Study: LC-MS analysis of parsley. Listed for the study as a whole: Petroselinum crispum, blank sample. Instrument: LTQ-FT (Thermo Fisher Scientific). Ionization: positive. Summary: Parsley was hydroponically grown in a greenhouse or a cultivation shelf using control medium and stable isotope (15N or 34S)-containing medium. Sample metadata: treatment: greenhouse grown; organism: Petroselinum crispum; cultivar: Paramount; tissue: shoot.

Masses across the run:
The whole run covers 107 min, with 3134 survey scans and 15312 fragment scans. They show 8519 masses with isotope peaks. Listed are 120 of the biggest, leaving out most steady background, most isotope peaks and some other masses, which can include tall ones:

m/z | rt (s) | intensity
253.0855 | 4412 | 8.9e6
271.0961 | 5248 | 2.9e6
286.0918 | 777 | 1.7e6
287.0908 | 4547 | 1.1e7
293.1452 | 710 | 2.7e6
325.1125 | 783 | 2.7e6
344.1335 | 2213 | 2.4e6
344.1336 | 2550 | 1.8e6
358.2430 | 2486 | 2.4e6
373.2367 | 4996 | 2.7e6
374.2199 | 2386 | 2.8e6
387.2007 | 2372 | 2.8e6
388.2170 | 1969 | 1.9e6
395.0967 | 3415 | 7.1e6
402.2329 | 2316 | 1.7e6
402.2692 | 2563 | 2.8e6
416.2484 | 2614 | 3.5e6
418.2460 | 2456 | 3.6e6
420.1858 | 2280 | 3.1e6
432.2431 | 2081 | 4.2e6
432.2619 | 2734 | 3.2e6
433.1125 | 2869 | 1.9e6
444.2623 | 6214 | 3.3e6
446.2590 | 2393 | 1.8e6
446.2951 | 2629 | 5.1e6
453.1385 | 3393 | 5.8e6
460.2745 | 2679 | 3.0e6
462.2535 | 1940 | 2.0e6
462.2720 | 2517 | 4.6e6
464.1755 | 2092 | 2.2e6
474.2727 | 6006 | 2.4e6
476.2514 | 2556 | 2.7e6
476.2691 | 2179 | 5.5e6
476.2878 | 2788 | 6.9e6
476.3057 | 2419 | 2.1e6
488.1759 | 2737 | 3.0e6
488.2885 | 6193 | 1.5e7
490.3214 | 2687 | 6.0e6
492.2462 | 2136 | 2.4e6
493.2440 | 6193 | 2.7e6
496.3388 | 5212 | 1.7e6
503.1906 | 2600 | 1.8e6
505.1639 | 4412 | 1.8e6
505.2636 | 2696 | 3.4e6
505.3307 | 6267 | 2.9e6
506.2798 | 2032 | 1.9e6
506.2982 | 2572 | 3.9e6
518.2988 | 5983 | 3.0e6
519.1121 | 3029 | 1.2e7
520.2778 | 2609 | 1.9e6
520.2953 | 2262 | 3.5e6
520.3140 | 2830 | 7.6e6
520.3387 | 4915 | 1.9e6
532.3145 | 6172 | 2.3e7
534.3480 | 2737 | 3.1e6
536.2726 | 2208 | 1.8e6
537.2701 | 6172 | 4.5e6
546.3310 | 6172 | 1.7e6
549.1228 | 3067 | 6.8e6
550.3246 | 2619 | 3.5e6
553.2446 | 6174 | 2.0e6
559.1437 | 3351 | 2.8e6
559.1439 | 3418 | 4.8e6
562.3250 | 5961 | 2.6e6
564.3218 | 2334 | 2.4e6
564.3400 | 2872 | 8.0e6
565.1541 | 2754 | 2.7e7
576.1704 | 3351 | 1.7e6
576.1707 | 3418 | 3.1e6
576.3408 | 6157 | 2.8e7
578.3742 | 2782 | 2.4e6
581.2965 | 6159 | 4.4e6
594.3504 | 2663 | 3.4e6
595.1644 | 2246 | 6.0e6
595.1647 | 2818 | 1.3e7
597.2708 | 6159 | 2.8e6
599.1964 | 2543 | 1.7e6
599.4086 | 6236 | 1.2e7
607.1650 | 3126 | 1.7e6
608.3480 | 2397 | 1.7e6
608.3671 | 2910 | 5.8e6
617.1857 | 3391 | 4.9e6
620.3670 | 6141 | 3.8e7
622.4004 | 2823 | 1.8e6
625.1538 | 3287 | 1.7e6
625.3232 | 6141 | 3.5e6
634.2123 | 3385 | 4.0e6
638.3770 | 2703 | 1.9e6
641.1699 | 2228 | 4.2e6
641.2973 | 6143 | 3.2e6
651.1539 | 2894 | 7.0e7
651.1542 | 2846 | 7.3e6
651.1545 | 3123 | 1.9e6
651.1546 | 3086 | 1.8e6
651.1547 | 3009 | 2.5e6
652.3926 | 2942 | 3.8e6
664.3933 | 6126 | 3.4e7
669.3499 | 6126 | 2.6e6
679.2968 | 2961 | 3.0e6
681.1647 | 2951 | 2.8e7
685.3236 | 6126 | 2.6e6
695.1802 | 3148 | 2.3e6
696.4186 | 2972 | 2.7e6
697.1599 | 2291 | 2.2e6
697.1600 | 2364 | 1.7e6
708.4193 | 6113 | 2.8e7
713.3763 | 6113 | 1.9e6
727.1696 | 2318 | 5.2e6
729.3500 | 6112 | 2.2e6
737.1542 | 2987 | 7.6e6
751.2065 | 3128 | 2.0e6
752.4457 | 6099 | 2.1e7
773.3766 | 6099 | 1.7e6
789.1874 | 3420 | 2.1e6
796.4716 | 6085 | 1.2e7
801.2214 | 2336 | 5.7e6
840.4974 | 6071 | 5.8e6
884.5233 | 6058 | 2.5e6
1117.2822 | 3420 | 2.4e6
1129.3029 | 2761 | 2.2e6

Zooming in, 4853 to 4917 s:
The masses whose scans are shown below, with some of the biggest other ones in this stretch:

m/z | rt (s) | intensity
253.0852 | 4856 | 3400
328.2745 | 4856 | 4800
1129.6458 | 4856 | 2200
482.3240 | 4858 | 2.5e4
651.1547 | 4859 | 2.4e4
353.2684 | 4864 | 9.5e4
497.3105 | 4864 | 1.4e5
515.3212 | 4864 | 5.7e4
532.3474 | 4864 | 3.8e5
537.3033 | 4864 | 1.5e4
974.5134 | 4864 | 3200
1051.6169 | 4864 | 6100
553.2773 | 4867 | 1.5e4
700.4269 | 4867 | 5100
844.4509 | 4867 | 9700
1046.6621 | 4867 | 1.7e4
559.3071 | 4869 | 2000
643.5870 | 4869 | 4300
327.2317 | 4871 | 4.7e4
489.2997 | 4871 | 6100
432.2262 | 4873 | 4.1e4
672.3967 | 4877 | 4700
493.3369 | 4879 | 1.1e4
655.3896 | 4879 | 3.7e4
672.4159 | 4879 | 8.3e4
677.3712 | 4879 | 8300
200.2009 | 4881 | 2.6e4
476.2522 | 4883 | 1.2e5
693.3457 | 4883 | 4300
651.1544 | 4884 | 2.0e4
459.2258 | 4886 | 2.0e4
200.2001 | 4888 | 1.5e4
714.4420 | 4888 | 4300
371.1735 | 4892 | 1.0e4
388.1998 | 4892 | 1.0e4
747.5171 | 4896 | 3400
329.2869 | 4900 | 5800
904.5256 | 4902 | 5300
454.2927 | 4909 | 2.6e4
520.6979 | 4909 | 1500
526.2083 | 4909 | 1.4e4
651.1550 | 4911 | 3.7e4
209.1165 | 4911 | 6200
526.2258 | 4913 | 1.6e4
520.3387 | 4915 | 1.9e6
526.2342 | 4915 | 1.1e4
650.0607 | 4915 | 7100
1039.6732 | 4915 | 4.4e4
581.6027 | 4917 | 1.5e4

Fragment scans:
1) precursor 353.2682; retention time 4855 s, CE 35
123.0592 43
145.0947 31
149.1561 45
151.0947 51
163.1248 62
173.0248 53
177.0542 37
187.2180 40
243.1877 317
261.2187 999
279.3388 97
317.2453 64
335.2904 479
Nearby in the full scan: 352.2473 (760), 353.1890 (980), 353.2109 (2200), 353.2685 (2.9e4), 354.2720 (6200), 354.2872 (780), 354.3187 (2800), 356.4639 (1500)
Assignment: Best ion formula, uncertain: C21H37O4+. The call may need more than this one scan. Some main peaks are unassigned, so the spectrum may be mixed.

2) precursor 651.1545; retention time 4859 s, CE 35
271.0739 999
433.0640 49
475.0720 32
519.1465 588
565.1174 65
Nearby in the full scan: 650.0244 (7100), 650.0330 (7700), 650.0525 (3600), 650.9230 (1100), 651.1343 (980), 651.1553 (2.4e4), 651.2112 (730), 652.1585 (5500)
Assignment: Formula candidates: C23H32N4O16P+ 0.24. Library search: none.

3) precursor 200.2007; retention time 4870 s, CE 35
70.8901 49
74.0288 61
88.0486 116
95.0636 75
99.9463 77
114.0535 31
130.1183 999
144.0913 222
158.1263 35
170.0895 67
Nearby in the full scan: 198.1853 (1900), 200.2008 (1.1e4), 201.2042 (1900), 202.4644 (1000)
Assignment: Best ion formula, uncertain: C12H26NO+. Some main peaks are unassigned, so the spectrum may be mixed.

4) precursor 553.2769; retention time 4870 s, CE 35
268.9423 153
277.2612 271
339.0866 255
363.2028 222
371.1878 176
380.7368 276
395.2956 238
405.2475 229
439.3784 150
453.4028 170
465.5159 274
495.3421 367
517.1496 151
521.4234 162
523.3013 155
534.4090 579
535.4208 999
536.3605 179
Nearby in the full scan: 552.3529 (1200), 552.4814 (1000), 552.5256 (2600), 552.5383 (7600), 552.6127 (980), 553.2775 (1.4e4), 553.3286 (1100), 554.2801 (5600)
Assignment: Best ion formula, uncertain: C30H42NaO8+. Some main peaks are unassigned, so the spectrum may be mixed. The spectrum may be mixed.

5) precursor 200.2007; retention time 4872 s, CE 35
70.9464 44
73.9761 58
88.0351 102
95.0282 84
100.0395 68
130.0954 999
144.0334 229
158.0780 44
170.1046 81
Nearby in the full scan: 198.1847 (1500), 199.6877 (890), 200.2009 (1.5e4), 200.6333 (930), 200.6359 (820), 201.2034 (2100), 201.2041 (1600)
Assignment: Best ion formula, uncertain: C12H26NO+. Some main peaks are unassigned, so the spectrum may be mixed.

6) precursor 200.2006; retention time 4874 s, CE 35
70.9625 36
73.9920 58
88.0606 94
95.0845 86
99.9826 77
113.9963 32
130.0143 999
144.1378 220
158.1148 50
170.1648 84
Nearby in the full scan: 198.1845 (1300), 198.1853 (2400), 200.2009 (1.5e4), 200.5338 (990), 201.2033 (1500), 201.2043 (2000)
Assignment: Best ion formula, uncertain: C12H26NO+. This scan alone may not settle the call. Some main peaks are unassigned, so the spectrum may be mixed.

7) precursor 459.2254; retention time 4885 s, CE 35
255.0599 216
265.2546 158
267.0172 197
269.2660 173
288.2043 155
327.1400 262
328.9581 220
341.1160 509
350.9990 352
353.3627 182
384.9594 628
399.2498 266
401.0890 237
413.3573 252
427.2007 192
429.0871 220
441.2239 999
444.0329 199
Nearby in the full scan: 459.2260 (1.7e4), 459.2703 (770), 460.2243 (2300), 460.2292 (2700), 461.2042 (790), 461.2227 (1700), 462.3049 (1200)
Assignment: Mass differences fit CH4O to 427.2007. No confident formula. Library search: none.

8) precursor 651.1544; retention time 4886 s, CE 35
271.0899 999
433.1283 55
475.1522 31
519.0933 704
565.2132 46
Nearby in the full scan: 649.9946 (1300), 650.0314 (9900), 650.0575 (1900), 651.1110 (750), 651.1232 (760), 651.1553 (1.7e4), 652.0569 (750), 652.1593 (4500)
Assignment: Formula candidates: C23H32N4O16P+ 0.11. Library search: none.

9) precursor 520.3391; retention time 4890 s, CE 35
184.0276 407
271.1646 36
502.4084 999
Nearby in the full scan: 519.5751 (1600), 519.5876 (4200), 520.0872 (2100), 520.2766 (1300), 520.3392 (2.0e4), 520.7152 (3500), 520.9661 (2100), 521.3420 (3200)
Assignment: Best ion formula, uncertain: C26H51NO7P+. This scan alone may not settle the call. Some main peaks are unassigned, so the spectrum may be mixed.

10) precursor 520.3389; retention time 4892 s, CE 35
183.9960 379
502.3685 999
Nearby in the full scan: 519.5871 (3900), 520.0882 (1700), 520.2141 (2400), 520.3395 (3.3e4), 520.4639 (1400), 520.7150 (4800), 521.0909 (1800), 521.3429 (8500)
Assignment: Best ion formula, uncertain: C26H51NO7P+. This scan alone may not settle the call. Some main peaks are unassigned, so the spectrum may be mixed.

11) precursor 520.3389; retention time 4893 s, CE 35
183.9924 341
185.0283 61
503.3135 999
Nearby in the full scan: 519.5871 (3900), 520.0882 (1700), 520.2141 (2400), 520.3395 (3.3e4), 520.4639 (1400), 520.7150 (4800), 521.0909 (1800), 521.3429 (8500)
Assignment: Best ion formula, uncertain: C26H51NO7P+. This scan alone may not settle the call. Estimated probability 0.78.
Assigned peaks: 503.3135 C26H48O7P+ (loss of NH3); 183.9924 C7H5O4P+•

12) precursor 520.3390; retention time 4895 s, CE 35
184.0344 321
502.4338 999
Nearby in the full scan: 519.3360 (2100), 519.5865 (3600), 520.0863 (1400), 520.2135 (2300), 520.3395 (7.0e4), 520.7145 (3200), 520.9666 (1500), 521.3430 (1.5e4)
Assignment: Best ion formula, uncertain: C26H51NO7P+. This scan alone may not settle the call. Some main peaks are unassigned, so the spectrum may be mixed.

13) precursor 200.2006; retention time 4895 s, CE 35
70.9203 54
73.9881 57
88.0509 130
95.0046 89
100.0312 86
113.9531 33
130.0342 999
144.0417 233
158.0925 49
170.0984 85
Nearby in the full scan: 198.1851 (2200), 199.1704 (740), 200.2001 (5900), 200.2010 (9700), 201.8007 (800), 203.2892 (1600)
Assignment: Best ion formula, uncertain: C12H26NO+. Some main peaks are unassigned, so the spectrum may be mixed.

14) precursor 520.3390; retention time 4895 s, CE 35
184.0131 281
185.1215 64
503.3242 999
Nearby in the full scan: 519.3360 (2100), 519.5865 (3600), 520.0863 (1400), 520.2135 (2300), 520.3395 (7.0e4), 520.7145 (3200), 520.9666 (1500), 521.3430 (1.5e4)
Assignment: Best ion formula, uncertain: C26H51NO7P+. This scan alone may not settle the call. Some main peaks are unassigned, so the spectrum may be mixed.

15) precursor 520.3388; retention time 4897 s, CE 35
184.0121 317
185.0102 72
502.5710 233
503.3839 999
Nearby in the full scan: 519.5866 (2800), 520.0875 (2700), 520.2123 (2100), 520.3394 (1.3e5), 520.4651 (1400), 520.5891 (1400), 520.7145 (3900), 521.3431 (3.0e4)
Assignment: Best ion formula, uncertain: C26H51NO7P+. This scan alone may not settle the call. Some main peaks are unassigned, so the spectrum may be mixed.

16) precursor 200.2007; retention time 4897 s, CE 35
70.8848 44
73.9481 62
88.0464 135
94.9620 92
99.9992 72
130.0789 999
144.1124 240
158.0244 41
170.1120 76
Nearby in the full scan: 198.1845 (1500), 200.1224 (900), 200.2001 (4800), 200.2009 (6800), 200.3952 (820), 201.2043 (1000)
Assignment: Best ion formula, uncertain: C12H26NO+. Some main peaks are unassigned, so the spectrum may be mixed.

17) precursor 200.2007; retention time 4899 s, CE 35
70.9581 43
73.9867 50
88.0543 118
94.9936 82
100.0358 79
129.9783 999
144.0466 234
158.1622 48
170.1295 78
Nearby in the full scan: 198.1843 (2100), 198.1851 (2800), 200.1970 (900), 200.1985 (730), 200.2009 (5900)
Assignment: Best ion formula, uncertain: C12H26NO+. Some main peaks are unassigned, so the spectrum may be mixed.

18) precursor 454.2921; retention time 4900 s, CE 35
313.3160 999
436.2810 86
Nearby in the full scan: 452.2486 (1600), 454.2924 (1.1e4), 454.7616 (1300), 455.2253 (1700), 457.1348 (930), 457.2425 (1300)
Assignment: Best ion formula, uncertain: C21H45NO7P+.

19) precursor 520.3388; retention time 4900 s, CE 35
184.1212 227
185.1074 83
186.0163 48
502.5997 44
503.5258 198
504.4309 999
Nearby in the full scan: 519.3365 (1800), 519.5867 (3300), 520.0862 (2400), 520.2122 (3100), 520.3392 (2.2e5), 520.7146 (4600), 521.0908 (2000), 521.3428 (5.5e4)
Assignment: Best ion formula, uncertain: C26H51NO7P+. This scan alone may not settle the call. Some main peaks are unassigned, so the spectrum may be mixed.

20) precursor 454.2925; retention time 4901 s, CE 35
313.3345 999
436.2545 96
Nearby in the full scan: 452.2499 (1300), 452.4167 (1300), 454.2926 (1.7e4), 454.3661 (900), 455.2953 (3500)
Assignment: Best ion formula, uncertain: C21H45NO7P+. Estimated probability 0.53.

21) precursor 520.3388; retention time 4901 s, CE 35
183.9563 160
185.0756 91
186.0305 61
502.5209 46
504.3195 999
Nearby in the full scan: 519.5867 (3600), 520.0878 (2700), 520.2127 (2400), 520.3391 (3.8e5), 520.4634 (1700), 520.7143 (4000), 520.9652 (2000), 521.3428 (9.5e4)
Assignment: Best ion formula, uncertain: C26H51NO7P+. This scan alone may not settle the call. Estimated probability 0.83.

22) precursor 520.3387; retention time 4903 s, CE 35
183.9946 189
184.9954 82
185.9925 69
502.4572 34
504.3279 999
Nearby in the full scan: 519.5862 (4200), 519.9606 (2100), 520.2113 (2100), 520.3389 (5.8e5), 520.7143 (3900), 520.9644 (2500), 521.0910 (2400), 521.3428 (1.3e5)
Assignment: Best ion formula, uncertain: C26H51NO7P+. This scan alone may not settle the call. Some main peaks are unassigned, so the spectrum may be mixed.

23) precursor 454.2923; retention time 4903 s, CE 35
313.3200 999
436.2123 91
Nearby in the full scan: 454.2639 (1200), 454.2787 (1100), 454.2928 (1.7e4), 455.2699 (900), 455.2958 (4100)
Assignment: Best ion formula, uncertain: C21H45NO7P+. This scan alone may not settle the call.

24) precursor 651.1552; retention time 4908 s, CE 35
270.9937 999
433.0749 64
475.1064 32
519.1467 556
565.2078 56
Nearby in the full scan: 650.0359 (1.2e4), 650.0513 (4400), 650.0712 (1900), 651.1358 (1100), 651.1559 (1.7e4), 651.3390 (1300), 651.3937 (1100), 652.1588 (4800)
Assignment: Formula candidates: C21H37N2O17P2+ 0.36. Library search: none.

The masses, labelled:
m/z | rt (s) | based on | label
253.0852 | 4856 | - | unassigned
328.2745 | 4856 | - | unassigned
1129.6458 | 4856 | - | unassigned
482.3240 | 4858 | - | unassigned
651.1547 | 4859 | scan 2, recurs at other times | unassigned (perhaps background, or a peak's tail)
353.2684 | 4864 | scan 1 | tentatively C21H37O4+ (the spectrum may be mixed)
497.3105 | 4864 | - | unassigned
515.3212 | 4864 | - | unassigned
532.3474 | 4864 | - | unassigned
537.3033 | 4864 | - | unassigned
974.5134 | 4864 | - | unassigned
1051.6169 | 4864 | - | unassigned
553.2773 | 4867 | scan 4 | tentatively C30H42NaO8+ (the spectrum may be mixed)
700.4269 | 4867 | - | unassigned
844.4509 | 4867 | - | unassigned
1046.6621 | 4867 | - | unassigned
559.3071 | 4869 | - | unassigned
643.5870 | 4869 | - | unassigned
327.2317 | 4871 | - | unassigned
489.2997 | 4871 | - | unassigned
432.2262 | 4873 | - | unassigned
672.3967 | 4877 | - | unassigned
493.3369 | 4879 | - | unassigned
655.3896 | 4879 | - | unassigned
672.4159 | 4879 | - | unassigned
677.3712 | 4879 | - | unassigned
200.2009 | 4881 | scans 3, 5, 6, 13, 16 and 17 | tentatively C12H26NO+ (the spectrum may be mixed)
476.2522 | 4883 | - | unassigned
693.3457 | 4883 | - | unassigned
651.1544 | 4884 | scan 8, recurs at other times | unassigned (perhaps background, or a peak's tail)
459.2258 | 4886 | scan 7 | unassigned
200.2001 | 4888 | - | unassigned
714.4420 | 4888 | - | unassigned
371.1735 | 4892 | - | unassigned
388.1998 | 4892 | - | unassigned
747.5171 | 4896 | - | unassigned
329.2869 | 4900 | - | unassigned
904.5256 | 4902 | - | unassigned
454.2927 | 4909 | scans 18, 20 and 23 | tentatively C21H45NO7P+
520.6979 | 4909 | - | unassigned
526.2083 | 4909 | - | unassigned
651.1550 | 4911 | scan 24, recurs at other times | unassigned (perhaps background, or a peak's tail)
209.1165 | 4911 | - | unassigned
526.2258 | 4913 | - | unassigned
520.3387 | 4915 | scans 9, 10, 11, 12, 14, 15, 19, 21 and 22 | tentatively C26H51NO7P+ (the spectrum may be mixed)
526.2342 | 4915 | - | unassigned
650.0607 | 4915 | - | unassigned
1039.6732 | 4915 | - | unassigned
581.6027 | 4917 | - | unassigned